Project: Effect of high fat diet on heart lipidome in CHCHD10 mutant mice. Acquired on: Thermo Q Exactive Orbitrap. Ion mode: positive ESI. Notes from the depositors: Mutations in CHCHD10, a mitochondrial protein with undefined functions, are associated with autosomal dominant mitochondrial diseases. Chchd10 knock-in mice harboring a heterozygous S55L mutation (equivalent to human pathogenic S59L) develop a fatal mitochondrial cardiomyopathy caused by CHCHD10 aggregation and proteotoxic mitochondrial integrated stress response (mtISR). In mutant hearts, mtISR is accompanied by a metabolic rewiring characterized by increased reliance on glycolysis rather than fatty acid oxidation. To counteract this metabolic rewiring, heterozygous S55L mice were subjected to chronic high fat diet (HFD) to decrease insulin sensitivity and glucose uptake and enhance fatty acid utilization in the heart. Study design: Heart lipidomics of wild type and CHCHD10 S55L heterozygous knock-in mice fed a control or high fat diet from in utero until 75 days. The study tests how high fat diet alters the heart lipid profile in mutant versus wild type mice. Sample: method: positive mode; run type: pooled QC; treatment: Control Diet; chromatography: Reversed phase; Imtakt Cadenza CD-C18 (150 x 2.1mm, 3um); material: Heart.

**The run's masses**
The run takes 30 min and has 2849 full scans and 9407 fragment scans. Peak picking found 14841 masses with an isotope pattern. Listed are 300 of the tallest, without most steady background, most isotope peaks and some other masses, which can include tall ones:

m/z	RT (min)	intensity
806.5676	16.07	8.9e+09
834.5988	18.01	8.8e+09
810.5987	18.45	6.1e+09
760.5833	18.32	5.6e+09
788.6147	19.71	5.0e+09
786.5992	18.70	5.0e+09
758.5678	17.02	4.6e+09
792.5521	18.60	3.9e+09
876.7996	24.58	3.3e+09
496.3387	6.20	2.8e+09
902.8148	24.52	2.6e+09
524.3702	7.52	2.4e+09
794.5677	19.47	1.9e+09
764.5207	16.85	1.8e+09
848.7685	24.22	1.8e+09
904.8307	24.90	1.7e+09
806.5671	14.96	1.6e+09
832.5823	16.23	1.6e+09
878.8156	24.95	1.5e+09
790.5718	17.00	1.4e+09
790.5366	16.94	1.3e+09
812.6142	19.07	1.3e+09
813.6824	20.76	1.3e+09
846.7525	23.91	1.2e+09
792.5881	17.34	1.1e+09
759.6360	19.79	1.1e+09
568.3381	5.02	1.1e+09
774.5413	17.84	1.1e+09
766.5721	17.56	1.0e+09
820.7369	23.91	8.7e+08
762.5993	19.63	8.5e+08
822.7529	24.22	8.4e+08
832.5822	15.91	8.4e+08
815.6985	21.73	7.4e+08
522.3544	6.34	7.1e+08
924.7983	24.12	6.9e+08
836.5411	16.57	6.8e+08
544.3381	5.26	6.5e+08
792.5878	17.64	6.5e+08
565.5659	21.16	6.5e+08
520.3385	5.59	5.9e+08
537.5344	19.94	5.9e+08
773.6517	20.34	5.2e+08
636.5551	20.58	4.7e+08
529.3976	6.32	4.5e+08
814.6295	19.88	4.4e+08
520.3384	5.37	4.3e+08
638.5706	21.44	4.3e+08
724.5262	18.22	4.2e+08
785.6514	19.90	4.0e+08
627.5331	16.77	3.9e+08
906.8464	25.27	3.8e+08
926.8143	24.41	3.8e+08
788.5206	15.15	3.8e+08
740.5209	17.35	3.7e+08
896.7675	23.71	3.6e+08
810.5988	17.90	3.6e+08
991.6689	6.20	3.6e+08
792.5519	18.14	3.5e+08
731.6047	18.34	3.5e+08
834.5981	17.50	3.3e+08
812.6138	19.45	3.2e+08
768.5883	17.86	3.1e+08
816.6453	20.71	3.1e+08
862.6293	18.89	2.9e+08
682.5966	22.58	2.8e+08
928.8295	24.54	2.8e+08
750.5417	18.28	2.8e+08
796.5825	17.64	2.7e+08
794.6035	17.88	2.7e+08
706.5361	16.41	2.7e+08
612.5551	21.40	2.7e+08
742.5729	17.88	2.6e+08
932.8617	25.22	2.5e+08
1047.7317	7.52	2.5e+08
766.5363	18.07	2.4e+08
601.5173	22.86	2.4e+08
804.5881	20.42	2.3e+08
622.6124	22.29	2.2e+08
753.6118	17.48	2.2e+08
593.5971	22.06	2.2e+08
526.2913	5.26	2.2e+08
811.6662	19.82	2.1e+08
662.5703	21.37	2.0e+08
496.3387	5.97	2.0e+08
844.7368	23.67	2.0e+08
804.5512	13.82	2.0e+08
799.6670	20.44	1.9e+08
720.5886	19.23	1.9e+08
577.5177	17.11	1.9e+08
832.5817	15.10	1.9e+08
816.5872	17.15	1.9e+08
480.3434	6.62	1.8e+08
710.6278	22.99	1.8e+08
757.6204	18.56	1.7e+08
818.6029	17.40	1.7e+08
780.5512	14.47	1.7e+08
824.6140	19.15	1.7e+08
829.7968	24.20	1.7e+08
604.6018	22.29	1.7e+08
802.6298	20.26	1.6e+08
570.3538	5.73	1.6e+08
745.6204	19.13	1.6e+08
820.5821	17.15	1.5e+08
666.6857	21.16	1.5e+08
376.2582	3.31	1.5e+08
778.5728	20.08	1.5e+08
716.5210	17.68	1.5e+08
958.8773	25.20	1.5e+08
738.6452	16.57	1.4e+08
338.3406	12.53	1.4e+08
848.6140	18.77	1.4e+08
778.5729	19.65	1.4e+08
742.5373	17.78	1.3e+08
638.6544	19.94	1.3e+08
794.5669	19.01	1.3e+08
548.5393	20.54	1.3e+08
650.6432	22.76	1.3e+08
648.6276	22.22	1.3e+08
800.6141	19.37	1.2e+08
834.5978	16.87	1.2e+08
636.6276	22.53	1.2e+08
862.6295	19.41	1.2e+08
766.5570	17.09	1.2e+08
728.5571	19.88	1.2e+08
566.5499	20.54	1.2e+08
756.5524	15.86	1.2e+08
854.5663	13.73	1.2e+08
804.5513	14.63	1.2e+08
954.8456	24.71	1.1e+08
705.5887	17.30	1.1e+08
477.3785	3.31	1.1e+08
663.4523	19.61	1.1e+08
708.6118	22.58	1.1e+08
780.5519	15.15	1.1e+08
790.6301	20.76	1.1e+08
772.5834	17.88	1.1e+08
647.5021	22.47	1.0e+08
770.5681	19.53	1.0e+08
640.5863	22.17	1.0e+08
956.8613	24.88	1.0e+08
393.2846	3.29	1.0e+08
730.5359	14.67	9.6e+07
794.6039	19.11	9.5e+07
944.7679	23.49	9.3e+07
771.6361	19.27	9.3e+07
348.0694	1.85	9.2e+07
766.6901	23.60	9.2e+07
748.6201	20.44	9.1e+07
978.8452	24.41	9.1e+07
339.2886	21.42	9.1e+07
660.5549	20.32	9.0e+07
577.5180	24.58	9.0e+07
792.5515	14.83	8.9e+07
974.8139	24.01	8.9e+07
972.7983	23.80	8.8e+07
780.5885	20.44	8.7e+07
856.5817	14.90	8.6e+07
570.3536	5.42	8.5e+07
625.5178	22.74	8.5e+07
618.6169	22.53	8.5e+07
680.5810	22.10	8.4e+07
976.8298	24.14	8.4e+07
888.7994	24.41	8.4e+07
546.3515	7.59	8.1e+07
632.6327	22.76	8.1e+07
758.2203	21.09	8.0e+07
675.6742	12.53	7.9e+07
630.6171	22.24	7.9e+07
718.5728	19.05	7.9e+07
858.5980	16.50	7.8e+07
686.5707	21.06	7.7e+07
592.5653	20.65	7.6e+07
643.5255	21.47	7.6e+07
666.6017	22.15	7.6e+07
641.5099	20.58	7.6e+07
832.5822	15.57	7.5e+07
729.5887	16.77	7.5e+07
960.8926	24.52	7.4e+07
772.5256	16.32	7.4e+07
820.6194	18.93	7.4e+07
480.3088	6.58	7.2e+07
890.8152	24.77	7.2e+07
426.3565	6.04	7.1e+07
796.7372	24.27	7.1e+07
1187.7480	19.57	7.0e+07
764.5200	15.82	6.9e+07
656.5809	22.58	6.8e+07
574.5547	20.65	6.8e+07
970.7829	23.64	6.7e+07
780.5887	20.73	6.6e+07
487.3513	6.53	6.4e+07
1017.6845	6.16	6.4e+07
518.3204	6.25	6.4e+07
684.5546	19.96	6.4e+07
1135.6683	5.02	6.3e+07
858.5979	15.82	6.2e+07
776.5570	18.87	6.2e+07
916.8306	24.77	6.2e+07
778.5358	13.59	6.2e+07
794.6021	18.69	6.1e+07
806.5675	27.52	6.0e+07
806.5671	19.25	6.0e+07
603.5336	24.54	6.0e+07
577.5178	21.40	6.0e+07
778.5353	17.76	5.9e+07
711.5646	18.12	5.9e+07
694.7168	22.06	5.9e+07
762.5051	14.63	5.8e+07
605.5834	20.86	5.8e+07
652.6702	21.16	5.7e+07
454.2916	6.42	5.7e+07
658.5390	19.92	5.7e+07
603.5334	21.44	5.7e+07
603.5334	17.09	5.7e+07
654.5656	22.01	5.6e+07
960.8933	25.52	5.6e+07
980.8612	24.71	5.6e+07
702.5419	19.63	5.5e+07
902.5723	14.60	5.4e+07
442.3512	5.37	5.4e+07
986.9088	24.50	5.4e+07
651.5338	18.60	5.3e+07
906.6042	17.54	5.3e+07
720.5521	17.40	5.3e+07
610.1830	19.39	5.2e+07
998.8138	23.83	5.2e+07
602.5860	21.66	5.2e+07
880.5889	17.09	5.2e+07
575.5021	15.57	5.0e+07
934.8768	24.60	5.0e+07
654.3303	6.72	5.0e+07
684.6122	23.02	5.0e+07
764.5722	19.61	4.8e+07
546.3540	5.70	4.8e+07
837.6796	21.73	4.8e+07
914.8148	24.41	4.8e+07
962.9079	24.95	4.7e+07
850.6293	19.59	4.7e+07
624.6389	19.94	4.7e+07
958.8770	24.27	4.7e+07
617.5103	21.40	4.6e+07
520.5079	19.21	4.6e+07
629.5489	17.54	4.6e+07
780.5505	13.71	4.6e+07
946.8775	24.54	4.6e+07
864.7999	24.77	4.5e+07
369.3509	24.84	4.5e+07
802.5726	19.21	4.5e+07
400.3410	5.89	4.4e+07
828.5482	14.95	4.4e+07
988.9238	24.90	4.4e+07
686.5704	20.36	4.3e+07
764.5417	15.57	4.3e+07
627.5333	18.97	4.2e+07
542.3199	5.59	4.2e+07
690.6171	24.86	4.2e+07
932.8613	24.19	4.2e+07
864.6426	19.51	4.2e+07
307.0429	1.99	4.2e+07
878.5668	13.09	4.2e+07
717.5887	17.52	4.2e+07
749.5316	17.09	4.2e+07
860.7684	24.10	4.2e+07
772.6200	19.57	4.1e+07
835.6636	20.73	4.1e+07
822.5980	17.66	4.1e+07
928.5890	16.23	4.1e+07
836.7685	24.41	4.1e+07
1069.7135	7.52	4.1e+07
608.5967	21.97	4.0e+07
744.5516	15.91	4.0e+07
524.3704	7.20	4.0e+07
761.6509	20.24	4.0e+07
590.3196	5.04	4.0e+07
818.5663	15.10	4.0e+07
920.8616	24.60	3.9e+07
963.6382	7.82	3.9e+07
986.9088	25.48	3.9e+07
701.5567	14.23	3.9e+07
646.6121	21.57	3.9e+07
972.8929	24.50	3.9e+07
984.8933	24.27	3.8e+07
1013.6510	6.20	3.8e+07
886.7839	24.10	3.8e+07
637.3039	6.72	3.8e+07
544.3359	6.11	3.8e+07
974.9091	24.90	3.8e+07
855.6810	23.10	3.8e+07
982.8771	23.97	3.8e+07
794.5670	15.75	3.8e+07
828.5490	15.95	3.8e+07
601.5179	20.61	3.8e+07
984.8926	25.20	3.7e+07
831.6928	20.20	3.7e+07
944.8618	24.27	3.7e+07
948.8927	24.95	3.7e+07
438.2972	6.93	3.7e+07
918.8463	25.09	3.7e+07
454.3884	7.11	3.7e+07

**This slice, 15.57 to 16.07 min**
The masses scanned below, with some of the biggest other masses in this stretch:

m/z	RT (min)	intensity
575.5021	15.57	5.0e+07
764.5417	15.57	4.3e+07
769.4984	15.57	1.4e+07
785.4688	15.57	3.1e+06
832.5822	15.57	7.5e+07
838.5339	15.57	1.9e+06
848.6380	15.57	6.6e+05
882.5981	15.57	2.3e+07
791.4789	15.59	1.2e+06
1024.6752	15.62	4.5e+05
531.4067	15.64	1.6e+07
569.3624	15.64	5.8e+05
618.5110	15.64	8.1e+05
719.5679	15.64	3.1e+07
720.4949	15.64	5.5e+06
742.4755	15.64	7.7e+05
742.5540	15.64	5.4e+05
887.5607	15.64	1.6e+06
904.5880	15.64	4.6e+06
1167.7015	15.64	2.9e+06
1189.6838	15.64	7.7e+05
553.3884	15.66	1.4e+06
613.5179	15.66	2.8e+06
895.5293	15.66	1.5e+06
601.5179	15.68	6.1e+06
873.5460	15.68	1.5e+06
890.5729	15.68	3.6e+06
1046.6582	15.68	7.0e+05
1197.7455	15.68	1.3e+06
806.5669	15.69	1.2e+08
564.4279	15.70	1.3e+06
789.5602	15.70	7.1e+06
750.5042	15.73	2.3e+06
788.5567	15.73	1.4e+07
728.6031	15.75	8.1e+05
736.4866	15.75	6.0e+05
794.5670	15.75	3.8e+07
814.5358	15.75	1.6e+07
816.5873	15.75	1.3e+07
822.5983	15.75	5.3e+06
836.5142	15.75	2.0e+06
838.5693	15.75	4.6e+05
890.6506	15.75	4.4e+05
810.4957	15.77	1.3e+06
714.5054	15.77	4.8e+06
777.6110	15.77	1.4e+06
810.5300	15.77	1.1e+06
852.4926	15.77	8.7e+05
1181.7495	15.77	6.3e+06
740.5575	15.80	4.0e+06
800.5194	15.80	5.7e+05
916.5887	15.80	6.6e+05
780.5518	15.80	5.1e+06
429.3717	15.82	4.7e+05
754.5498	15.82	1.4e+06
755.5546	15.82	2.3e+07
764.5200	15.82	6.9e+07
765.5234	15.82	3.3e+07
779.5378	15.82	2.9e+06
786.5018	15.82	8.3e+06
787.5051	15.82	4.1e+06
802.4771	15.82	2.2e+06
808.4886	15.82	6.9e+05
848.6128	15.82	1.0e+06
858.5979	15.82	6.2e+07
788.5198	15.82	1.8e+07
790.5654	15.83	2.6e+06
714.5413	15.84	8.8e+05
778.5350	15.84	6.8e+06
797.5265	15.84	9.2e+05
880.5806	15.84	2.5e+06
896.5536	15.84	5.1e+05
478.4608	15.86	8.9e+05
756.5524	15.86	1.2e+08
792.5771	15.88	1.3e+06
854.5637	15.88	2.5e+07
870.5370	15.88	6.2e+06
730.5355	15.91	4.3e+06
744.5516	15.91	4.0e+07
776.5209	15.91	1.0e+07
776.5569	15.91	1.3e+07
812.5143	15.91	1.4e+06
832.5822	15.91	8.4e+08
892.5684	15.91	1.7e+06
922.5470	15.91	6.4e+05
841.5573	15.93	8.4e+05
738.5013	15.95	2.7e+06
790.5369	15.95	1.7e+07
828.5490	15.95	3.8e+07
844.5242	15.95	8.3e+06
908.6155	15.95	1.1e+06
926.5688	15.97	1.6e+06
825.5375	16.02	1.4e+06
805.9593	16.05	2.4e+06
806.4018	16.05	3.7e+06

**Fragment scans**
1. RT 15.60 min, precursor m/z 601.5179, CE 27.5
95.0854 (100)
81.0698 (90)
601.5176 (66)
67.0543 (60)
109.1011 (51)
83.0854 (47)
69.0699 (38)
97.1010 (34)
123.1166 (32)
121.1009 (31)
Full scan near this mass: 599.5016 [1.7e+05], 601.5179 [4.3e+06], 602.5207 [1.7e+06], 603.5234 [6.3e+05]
Ion formula C39H69O4+; adduct and structure open. Confidence 0.99.
Peak formulas, by exact mass: 601.5176 C39H69O4+ precursor; 123.1166 C9H15+; 121.1009 C9H13+; 109.1011 C8H13+; 97.1010 C7H13+; 95.0854 C7H11+; 83.0854 C6H11+; 81.0698 C6H9+; 69.0699 C5H9+; 67.0543 C5H7+

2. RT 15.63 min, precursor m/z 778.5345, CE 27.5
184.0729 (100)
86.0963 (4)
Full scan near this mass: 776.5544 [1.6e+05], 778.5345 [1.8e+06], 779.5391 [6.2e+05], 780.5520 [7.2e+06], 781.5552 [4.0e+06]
Ion formula probably C42H78NNaO8P+. This ion alone may not settle the call. Confidence 0.87.

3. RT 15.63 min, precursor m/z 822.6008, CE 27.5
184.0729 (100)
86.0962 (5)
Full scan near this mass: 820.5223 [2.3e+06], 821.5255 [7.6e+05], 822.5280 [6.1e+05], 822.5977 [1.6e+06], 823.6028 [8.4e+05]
Ion formula C47H85NO8P+; adduct and structure open. Confidence 0.99. Likely class: Glycerophospholipids.
Peak formulas, by exact mass: 86.0962 C5H12N+

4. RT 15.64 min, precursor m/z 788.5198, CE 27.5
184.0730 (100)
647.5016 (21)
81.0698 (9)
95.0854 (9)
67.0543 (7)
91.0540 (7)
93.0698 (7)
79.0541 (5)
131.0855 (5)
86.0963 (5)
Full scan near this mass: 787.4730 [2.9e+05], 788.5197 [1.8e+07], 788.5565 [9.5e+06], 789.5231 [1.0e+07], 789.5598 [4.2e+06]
Ion formula C45H75NO8P+; adduct and structure open. Confidence 1.00.
Peak formulas, by exact mass: 647.5016 C43H67O4+; 131.0855 C10H11+; 95.0854 C7H11+; 93.0698 C7H9+; 91.0540 C7H7+; 86.0963 C5H12N+; 81.0698 C6H9+; 79.0541 C6H7+; 67.0543 C5H7+

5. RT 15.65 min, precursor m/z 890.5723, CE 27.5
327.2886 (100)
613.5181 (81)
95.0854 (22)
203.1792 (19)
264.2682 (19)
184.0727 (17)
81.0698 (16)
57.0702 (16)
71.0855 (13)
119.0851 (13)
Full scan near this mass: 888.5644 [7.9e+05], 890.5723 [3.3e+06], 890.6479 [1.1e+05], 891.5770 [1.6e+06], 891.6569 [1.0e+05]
phosphatidylinositol; PI 37:4; C46H81O13P; [M+NH4]+.
Peak formulas, by exact mass: 613.5181 C40H69O4+; 327.2886 C20H39O3+; 264.2682 C18H34N+; 203.1792 C15H23+; 119.0851 C9H11+; 95.0854 C7H11+; 81.0698 C6H9+; 71.0855 C5H11+; 57.0702 C4H9+

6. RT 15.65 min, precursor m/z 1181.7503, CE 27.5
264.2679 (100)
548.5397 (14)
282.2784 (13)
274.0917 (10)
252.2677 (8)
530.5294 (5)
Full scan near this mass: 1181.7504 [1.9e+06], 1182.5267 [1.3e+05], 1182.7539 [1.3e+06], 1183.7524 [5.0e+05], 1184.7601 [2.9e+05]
Ion formula C59H109N2O21+; adduct and structure open. Confidence 0.98. Likely class: Sphingolipids.
Peak formulas, by exact mass: 282.2784 C18H36NO+; 274.0917 C11H16NO7+; 264.2679 C18H34N+; 252.2677 C17H34N+

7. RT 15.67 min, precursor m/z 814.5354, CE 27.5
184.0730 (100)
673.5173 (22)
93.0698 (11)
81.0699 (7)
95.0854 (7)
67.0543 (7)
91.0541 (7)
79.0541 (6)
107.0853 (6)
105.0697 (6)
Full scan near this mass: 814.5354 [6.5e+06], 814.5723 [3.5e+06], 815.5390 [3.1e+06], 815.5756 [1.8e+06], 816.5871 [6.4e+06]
Ion formula C47H77NO8P+; adduct and structure open. Confidence 0.98.
Peak formulas, by exact mass: 673.5173 C45H69O4+; 107.0853 C8H11+; 105.0697 C8H9+; 95.0854 C7H11+; 93.0698 C7H9+; 91.0541 C7H7+; 81.0699 C6H9+; 79.0541 C6H7+; 67.0543 C5H7+

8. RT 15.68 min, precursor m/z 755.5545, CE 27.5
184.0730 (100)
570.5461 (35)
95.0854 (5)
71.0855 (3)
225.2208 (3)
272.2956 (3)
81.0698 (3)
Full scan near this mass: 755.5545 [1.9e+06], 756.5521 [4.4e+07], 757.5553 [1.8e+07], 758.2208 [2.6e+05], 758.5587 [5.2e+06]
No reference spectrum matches. No formula scored well. Fragments with one fitting formula: 95.0854 C7H11+.

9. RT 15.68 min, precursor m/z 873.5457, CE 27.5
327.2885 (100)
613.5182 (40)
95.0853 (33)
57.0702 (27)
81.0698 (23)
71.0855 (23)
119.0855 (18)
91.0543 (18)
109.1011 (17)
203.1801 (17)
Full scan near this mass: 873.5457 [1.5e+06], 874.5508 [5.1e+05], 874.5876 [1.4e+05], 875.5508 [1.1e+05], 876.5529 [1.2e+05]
Comes out with scan 5, and the two masses fit one molecule, C46H81O13P, as [M+NH4]+ there and [M+H]+ here. The ion is then C46H82O13P+.
Peak formulas, by exact mass: 613.5182 C40H69O4+; 327.2885 C20H39O3+; 203.1801 C15H23+; 119.0855 C9H11+; 109.1011 C8H13+; 95.0853 C7H11+; 91.0543 C7H7+; 81.0698 C6H9+; 71.0855 C5H11+; 57.0702 C4H9+

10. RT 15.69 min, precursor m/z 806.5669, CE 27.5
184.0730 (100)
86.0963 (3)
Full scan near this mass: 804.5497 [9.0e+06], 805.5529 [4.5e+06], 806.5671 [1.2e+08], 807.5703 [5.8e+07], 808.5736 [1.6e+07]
[M+H]+ of PC 38:6, C46H80NO8P. Confidence 0.96.

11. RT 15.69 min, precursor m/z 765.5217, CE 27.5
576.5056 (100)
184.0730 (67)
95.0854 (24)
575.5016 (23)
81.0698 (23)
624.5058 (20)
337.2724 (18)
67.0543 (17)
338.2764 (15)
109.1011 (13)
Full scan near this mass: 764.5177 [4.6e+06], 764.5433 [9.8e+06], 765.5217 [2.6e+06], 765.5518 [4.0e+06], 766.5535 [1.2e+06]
Ion formula probably C43H75NO8P+. What was isolated is the M+1 isotope of that ion. Confidence 0.89. The spectrum may be mixed.

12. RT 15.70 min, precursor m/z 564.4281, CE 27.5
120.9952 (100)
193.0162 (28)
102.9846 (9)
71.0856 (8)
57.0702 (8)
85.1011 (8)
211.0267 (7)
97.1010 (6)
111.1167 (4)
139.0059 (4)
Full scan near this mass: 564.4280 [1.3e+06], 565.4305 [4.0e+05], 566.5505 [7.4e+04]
C30H62NO6S+; most likely C30H58O6S as [M+NH4]+. No structure assigned. Confidence 0.96.
Peak formulas, by exact mass: 211.0267 C6H11O6S+; 193.0162 C6H9O5S+; 120.9952 C3H5O3S+; 102.9846 C3H3O2S+; 97.1010 C7H13+; 85.1011 C6H13+; 71.0856 C5H11+; 57.0702 C4H9+
Ranked candidates for C30H58O6S [M+NH4]+: 17% Propanoic acid, 3,3'-sulfonylbis-, didodecyl ester, CCCCCCCCCCCCOC(=O)CCS(=O)(=O)CCC(=O)OCCCCCCCCCCCC; 3% CCCCCCCCCCC(C)OC(=O)CCS(=O)(=O)CCC(=O)OC(C)CCCCCCCCCC (in silico); 80% other

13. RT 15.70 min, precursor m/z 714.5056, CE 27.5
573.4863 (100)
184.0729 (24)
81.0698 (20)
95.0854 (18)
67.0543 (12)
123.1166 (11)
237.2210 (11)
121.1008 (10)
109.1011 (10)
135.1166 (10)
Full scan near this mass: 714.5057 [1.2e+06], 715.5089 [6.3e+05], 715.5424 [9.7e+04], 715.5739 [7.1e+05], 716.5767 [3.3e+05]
Ion formula C39H73NO8P+; adduct and structure open. Confidence 0.99. Likely class: Glycerophospholipids.
Peak formulas, by exact mass: 573.4863 C37H65O4+; 237.2210 C16H29O+; 135.1166 C10H15+; 123.1166 C9H15+; 121.1008 C9H13+; 109.1011 C8H13+; 95.0854 C7H11+; 81.0698 C6H9+; 67.0543 C5H7+

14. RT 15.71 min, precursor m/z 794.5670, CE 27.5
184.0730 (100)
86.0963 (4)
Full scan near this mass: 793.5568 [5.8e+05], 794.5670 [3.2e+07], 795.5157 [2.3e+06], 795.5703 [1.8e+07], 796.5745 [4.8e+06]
Ion formula C45H81NO8P+; adduct and structure open. Confidence 0.97.

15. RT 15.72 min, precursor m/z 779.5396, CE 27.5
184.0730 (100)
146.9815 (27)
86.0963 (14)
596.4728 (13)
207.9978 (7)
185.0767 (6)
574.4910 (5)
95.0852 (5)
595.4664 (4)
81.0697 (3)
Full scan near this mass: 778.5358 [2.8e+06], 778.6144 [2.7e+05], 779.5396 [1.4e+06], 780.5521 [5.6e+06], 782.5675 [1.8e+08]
Ion formula probably C42H78NNaO8P+. What was isolated is the M+1 isotope of that ion. Confidence 0.90.

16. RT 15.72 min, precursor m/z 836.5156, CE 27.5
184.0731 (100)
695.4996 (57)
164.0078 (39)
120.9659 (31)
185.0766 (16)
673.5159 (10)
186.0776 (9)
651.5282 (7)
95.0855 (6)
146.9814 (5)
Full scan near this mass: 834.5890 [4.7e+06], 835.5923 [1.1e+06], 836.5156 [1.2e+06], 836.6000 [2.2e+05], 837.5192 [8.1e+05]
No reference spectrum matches. No formula scored well. Fragments with one fitting formula: 95.0855 C7H11+.

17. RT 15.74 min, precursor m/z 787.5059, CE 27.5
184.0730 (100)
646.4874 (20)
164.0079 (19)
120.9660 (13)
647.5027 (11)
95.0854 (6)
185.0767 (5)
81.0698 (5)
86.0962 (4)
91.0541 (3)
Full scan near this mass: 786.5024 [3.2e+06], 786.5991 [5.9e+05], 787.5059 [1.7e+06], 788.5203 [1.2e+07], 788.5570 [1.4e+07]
Ion formula probably C43H74NNaO8P+. What was isolated is the M+1 isotope of that ion. Confidence 0.76.

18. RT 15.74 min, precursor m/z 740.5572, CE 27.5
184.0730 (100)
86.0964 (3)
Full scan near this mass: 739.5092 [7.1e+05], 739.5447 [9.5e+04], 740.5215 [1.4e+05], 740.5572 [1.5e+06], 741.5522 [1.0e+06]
Ion formula C42H79NO7P+; adduct and structure open. Confidence 0.96.

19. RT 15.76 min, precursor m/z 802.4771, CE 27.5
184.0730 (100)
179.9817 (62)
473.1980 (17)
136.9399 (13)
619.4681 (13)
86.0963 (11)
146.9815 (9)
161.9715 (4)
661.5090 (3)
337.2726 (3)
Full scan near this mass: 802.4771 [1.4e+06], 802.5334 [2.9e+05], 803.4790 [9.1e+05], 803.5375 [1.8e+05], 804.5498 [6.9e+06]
Tentatively the lipid PE 38:6 (C43H74NO8P, [M+K]+). This ion alone may not settle the call. Confidence 0.66.
Peak formulas, by exact mass: 179.9817 C2H8KNO4P+; 86.0963 C5H12N+

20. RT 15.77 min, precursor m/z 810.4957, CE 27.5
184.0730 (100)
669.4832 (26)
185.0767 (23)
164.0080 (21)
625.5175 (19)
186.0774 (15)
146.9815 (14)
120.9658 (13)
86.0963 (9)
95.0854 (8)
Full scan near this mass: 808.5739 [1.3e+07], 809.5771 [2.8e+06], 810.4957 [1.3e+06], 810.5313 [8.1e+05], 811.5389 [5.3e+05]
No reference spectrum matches. No formula scored well. Fragments with one fitting formula: 95.0854 C7H11+, 86.0963 C5H12N+. The spectrum may be mixed.

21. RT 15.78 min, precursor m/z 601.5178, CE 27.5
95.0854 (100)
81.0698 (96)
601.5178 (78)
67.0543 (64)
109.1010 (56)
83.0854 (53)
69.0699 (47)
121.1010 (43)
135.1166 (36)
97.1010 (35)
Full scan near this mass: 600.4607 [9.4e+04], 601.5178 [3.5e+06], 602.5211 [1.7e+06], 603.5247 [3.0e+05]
Ion formula C39H69O4+; adduct and structure open. Confidence 0.99. Likely class: Glycerolipids.
Peak formulas, by exact mass: 601.5178 C39H69O4+ precursor; 135.1166 C10H15+; 121.1010 C9H13+; 109.1010 C8H13+; 97.1010 C7H13+; 95.0854 C7H11+; 83.0854 C6H11+; 81.0698 C6H9+; 69.0699 C5H9+; 67.0543 C5H7+

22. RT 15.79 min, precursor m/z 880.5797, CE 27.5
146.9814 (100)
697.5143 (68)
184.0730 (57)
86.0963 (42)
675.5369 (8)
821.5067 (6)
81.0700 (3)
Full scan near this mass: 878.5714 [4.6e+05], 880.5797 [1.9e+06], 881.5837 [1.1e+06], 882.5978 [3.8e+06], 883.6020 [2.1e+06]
Likely the lipid PC 42:8 (C50H84NO8P, [M+Na]+). Confidence 0.79.
Peak formulas, by exact mass: 821.5067 C47H75NaO8P+ loss of C3H9N; 146.9814 C2H5NaO4P+; 86.0963 C5H12N+

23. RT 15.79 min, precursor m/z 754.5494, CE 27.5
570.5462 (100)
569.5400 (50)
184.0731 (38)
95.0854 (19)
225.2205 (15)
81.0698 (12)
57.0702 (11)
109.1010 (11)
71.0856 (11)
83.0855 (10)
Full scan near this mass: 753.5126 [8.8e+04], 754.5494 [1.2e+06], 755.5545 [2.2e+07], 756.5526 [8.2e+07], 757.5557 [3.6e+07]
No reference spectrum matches. No formula scored well. Fragments with one fitting formula: 109.1010 C8H13+, 95.0854 C7H11+, 83.0855 C6H11+, 81.0698 C6H9+, 71.0856 C5H11+, 57.0702 C4H9+.

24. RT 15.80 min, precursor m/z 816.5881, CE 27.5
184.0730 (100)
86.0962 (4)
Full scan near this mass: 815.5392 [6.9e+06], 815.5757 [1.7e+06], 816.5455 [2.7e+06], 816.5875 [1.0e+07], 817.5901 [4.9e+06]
Ion formula probably C46H84NNaO7P+. Confidence 0.57.
Peak formulas, by exact mass: 86.0962 C5H12N+

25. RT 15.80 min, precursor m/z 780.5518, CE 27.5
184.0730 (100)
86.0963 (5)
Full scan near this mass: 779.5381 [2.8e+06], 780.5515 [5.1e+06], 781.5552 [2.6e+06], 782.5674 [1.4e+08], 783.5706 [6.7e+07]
Level 3: PC 36:5 | C44H78NO8P | [M+H]+.
Peak formulas, by exact mass: 86.0963 C5H12N+

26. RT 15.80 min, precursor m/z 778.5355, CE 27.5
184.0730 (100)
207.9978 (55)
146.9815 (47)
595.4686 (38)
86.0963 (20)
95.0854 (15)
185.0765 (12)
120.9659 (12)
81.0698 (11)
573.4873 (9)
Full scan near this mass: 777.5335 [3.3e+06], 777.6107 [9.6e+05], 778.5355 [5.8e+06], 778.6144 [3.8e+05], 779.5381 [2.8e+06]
Ion formula C42H78NNaO8P+; adduct and structure open. Confidence 0.97.
Peak formulas, by exact mass: 573.4873 C37H65O4+; 207.9978 C3H8NNaO6P+; 146.9815 C2H5NaO4P+; 95.0854 C7H11+; 86.0963 C5H12N+; 81.0698 C6H9+

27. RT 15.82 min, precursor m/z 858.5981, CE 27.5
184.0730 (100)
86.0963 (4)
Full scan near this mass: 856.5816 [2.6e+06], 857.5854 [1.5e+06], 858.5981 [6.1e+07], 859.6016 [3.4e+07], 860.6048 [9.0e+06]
Comes out with scan 22, and together they fit one molecule, C50H84NO8P, as [M+Na]+ there and [M+H]+ here. The ion is then C50H85NO8P+.
Peak formulas, by exact mass: 86.0963 C5H12N+

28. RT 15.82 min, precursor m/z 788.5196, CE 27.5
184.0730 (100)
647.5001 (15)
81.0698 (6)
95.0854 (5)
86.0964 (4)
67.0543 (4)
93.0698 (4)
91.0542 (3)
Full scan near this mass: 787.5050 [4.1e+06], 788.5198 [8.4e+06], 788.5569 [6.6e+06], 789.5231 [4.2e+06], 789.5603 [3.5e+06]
Ion formula C45H75NO8P+; adduct and structure open. Confidence 1.00. Likely class: Glycerophospholipids.
Peak formulas, by exact mass: 95.0854 C7H11+; 86.0964 C5H12N+; 81.0698 C6H9+; 67.0543 C5H7+

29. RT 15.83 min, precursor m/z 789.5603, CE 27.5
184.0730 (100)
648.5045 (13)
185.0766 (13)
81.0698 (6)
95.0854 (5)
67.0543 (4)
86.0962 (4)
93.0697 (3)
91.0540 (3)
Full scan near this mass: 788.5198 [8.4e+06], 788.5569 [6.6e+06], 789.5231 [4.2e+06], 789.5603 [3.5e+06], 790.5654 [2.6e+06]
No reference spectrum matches. No formula scored well. Fragments with one fitting formula: 95.0854 C7H11+, 81.0698 C6H9+. The spectrum may be mixed.

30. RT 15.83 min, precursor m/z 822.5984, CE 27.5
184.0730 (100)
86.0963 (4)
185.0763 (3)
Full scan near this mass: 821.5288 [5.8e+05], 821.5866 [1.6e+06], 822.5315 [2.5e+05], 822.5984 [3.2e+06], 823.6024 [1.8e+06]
Ion formula C47H85NO8P+; adduct and structure open. Confidence 0.99.
Peak formulas, by exact mass: 86.0963 C5H12N+

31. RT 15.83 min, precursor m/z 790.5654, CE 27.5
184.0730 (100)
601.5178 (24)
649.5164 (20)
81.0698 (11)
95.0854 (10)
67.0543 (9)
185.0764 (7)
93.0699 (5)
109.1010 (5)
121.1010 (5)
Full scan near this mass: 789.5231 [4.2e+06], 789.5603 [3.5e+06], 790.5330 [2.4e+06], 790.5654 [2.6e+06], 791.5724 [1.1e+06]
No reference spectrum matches. No formula scored well. Fragments with one fitting formula: 109.1010 C8H13+, 95.0854 C7H11+, 93.0699 C7H9+, 81.0698 C6H9+, 67.0543 C5H7+.

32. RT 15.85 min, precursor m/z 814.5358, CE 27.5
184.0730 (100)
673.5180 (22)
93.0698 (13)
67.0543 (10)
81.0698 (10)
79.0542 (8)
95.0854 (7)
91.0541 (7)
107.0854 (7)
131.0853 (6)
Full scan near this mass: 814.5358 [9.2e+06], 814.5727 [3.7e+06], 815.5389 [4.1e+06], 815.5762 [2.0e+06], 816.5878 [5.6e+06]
Ion formula C47H77NO8P+; adduct and structure open. Confidence 0.98. Likely class: Glycerophospholipids.
Peak formulas, by exact mass: 673.5180 C45H69O4+; 131.0853 C10H11+; 107.0854 C8H11+; 95.0854 C7H11+; 93.0698 C7H9+; 91.0541 C7H7+; 81.0698 C6H9+; 79.0542 C6H7+; 67.0543 C5H7+

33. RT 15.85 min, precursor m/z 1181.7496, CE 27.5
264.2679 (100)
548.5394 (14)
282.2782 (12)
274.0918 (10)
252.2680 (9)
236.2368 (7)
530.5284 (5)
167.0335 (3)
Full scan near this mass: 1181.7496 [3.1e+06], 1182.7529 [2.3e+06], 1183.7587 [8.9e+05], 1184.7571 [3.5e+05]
Ion formula C59H109N2O21+; adduct and structure open. Confidence 0.98.
Peak formulas, by exact mass: 282.2782 C18H36NO+; 274.0918 C11H16NO7+; 264.2679 C18H34N+; 252.2680 C17H34N+; 236.2368 C16H30N+

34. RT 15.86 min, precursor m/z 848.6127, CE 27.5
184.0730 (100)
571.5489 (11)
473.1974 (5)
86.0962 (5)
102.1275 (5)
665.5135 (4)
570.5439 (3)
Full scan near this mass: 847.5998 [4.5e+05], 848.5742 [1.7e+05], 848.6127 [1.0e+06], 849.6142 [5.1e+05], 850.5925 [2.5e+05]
Ion formula C49H87NO8P+; adduct and structure open. Confidence 0.99.
Peak formulas, by exact mass: 102.1275 C6H16N+; 86.0962 C5H12N+

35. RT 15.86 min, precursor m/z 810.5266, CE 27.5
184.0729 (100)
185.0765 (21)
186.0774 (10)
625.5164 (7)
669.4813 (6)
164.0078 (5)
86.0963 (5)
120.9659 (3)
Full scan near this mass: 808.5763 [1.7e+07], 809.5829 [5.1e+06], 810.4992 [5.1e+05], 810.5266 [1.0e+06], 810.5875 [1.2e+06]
Ion formula C44H77NO10P+; adduct and structure open. Confidence 1.00.
Peak formulas, by exact mass: 86.0963 C5H12N+
Ranked candidates: 10% CCCCCCCCCCCCCCCC(=O)OCC(COP(=O)([O-])OCC[N+](C)(C)C)OC(=O)CCCC=CCC1C=CC(=O)C1=CC1OC1CCCCC as [M+H]+; 9% CCCCCC(=O)C=CC=CCCCCCCCC(=O)OCC(COP(=O)(O)OCC[N+](C)(C)C)OC(=O)CCCCCCCCc1oc(CCC)c(C)c1C as [M+H]+; 7% CCC=CCC(O)C=CC=CCCCCCCCC(=O)OC(COC(=O)CCCCCCCCc1oc(CCC)c(C)c1C)COP(=O)(O)OCC[N+](C)(C)C as [M+H]+; 7% CCC=CCC=CC=CC(O)CCCCCCCC(=O)OC(COC(=O)CCCCCCCCc1oc(CCC)c(C)c1C)COP(=O)(O)OCC[N+](C)(C)C as [M+H]+; 7% CCCCCC=CC=CC(=O)CCCCCCCC(=O)OCC(COP(=O)(O)OCC[N+](C)(C)C)OC(=O)CCCCCCCCc1oc(CCC)c(C)c1C as [M+H]+; 60% other

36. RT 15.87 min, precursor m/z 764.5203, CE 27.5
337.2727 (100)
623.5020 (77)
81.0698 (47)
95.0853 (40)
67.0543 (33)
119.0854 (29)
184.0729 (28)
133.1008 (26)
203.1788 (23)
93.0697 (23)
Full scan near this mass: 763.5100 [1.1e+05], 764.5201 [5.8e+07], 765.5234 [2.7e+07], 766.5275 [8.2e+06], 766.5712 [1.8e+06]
Elutes with scan 19, and the two masses fit one molecule, C43H74NO8P, as [M+K]+ there and [M+H]+ here. So this ion is probably C43H75NO8P+.
Peak formulas, by exact mass: 623.5020 C41H67O4+; 337.2727 C21H37O3+; 203.1788 C15H23+; 133.1008 C10H13+; 119.0854 C9H11+; 95.0853 C7H11+; 93.0697 C7H9+; 81.0698 C6H9+; 67.0543 C5H7+

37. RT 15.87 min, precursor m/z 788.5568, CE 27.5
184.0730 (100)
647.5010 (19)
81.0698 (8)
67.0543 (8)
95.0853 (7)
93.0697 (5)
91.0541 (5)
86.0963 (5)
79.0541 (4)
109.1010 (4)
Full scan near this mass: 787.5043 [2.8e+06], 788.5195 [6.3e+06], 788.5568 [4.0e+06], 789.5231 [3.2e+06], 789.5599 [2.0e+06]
Ion formula probably C46H79NO7P+. Confidence 0.60. The spectrum may be mixed.
Peak formulas, by exact mass: 95.0853 C7H11+; 93.0697 C7H9+; 91.0541 C7H7+; 86.0963 C5H12N+; 81.0698 C6H9+; 79.0541 C6H7+; 67.0543 C5H7+

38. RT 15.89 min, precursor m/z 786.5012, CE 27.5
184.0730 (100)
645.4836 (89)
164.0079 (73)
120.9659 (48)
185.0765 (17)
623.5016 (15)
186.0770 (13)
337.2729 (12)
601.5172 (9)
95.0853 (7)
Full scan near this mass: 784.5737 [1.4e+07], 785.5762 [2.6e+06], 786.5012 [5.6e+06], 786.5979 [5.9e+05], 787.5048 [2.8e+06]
Ion formula probably C43H74NNaO8P+. Confidence 0.77. Likely class: Glycerophospholipids.
Peak formulas, by exact mass: 645.4836 C41H66NaO4+; 337.2729 C21H37O3+; 164.0079 C2H8NNaO4P+; 95.0853 C7H11+

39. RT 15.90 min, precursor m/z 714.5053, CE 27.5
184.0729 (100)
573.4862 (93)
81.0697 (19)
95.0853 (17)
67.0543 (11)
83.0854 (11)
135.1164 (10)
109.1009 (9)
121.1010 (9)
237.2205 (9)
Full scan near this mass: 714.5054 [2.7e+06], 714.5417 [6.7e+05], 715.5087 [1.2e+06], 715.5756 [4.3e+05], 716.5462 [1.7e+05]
Ion formula C39H73NO8P+; adduct and structure open. Confidence 0.99.
Peak formulas, by exact mass: 573.4862 C37H65O4+; 237.2205 C16H29O+; 135.1164 C10H15+; 121.1010 C9H13+; 109.1009 C8H13+; 95.0853 C7H11+; 83.0854 C6H11+; 81.0697 C6H9+; 67.0543 C5H7+

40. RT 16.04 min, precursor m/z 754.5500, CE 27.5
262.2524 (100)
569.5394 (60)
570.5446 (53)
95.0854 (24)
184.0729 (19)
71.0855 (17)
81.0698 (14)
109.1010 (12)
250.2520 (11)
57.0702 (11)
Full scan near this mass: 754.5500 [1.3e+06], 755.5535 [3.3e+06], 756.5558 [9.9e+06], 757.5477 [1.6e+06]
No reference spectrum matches. No formula scored well. Fragments with one fitting formula: 109.1010 C8H13+, 95.0854 C7H11+, 81.0698 C6H9+, 71.0855 C5H11+, 57.0702 C4H9+.

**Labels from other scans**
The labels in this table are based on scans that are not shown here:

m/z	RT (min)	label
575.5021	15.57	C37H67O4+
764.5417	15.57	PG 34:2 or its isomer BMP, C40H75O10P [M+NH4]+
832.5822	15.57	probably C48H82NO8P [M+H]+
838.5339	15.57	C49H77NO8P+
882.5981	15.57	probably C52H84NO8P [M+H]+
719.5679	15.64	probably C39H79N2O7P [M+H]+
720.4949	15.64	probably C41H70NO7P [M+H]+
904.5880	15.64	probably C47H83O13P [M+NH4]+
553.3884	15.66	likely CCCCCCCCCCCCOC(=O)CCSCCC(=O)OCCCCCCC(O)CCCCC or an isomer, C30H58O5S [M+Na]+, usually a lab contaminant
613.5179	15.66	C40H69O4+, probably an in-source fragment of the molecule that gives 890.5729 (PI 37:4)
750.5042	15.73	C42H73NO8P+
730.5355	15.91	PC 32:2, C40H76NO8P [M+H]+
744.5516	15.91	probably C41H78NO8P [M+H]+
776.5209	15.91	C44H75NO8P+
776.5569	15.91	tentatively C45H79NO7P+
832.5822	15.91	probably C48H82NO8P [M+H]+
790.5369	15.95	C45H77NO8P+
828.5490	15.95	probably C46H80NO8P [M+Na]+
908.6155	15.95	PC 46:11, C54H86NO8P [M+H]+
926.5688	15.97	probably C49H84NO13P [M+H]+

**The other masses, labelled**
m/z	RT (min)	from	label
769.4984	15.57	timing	probably [M+Na]+ of the molecule that gives 764.5417 (PG 34:2 or its isomer BMP)
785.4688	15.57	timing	probably [M+K]+ of the molecule that gives 764.5417 (PG 34:2 or its isomer BMP)
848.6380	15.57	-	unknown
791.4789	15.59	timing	probably [M+2Na-H]+ of the molecule that gives 764.5417 (PG 34:2 or its isomer BMP)
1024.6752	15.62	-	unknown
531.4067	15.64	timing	probably [M+H]+ of the molecule that gives 553.3884 (likely CCCCCCCCCCCCOC(=O)CCSCCC(=O)OCCCCCCC(O)CCCCC or an isomer), usually a lab contaminant
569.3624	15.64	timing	probably [M+K]+ of the molecule that gives 553.3884 (likely CCCCCCCCCCCCOC(=O)CCSCCC(=O)OCCCCCCC(O)CCCCC or an isomer), usually a lab contaminant
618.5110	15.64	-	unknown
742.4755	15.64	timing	probably [M+Na]+ of the molecule that gives 720.4949 (C41H70NO7P)
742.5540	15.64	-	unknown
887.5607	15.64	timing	probably [M+H]+ of the molecule that gives 904.5880 (C47H83O13P)
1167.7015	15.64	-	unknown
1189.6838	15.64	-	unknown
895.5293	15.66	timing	probably [M+Na]+ of the molecule that gives 890.5729 (PI 37:4)
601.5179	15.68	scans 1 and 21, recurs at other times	C39H69O4+ (perhaps background, or a peak's tail)
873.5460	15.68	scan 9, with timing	probably [M+H]+ of the molecule that gives 890.5729 (PI 37:4)
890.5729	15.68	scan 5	PI 37:4, C46H81O13P [M+NH4]+
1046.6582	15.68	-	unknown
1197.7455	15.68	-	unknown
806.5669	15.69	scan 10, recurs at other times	PC 38:6, C46H80NO8P [M+H]+ (perhaps background, or a peak's tail)
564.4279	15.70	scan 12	probably C30H58O6S [M+NH4]+
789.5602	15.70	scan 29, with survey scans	probably an isotope peak of 788.5567
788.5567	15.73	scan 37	tentatively C46H79NO7P+ (the spectrum may be mixed)
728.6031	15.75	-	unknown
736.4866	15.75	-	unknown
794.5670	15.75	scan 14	C45H81NO8P+
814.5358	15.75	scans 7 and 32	C47H77NO8P+
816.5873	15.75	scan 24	tentatively C46H84NNaO7P+
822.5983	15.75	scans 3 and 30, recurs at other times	C47H85NO8P+ (perhaps background, or a peak's tail)
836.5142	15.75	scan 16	unknown
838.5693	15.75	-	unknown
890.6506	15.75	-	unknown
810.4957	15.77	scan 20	unknown
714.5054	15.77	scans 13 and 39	C39H73NO8P+
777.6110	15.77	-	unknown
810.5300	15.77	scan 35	C44H77NO10P+
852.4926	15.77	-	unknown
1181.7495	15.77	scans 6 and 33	C59H109N2O21+
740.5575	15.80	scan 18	C42H79NO7P+
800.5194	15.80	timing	probably [M+2Na-H]+ of the molecule that gives 778.5350 (tentatively C42H78NO8P)
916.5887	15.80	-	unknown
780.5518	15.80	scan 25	PC 36:5, C44H78NO8P [M+H]+
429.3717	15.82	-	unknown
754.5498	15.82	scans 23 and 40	unknown
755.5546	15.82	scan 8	unknown
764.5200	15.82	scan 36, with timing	probably [M+H]+ of the molecule that gives 802.4771 (tentatively PE 38:6)
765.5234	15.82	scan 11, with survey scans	probably an isotope peak of 764.5200
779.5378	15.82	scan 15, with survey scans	probably an isotope peak of 778.5350
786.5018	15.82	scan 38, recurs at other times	tentatively C43H74NNaO8P+ (perhaps background, or a peak's tail)
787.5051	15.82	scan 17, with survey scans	probably an isotope peak of 786.5018
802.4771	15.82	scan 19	tentatively PE 38:6, C43H74NO8P [M+K]+
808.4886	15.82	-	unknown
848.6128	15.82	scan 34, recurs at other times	C49H87NO8P+ (perhaps background, or a peak's tail)
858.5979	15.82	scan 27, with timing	probably [M+H]+ of the molecule that gives 880.5806 (likely PC 42:8)
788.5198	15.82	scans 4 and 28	C45H75NO8P+
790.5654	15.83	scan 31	unknown
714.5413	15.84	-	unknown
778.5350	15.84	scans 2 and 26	tentatively C42H78NNaO8P+, which with 756.5524 and 800.5194 fits [M+Na]+ of C42H78NO8P
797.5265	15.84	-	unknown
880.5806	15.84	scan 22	likely PC 42:8, C50H84NO8P [M+Na]+
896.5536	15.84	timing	probably [M+K]+ of the molecule that gives 880.5806 (likely PC 42:8)
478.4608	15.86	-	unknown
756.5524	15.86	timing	probably [M+H]+ of the molecule that gives 778.5350 (tentatively C42H78NO8P)
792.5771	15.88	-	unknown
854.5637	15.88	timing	probably [M+Na]+ of the molecule that gives 832.5822 (C48H82NO8P)
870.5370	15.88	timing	probably [M+K]+ of the molecule that gives 832.5822 (C48H82NO8P)
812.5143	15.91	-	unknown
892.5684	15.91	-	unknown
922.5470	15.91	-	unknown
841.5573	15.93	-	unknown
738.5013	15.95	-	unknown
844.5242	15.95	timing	probably [M+K]+ of the molecule that gives 828.5490 (C46H80NO8P)
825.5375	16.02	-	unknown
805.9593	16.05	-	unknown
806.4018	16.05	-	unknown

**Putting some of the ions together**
- At 15.57 min, 4 masses probably come from one molecule, PG 34:2 or its isomer BMP (C40H75O10P): 764.5417 [M+NH4]+, 769.4984 [M+Na]+, 785.4688 [M+K]+ and 791.4789 [M+2Na-H]+.
- At 15.64 min, 2 masses probably come from one molecule, C41H70NO7P: 720.4949 [M+H]+ and 742.4755 [M+Na]+.
- At 15.64 min, 2 masses probably come from one molecule, C47H83O13P: 904.5880 [M+NH4]+ and 887.5607 [M+H]+.
- At 15.66 min, 3 masses probably come from one molecule, likely CCCCCCCCCCCCOC(=O)CCSCCC(=O)OCCCCCCC(O)CCCCC or an isomer (C30H58O5S), usually a lab contaminant: 553.3884 [M+Na]+, 531.4067 [M+H]+ and 569.3624 [M+K]+.
- At 15.68 min, 4 masses probably come from one molecule, PI 37:4 (C46H81O13P): 890.5729 [M+NH4]+, 873.5460 [M+H]+, 895.5293 [M+Na]+ and 613.5179 fragment.
- At 15.82 min, 2 masses probably come from one molecule, tentatively PE 38:6 (C43H74NO8P): 802.4771 [M+K]+ and 764.5200 [M+H]+.
- At 15.84 min, 3 masses probably come from one molecule, likely PC 42:8 (C50H84NO8P): 880.5806 [M+Na]+, 858.5979 [M+H]+ and 896.5536 [M+K]+.
- At 15.84 min, 3 masses probably come from one molecule, C42H78NO8P: 778.5350 [M+Na]+, 756.5524 [M+H]+ and 800.5194 [M+2Na-H]+.
- At 15.91 min, 3 masses probably come from one molecule, C48H82NO8P: 832.5822 [M+H]+, 854.5637 [M+Na]+ and 870.5370 [M+K]+.
- At 15.95 min, 2 masses probably come from one molecule, C46H80NO8P: 828.5490 [M+Na]+ and 844.5242 [M+K]+.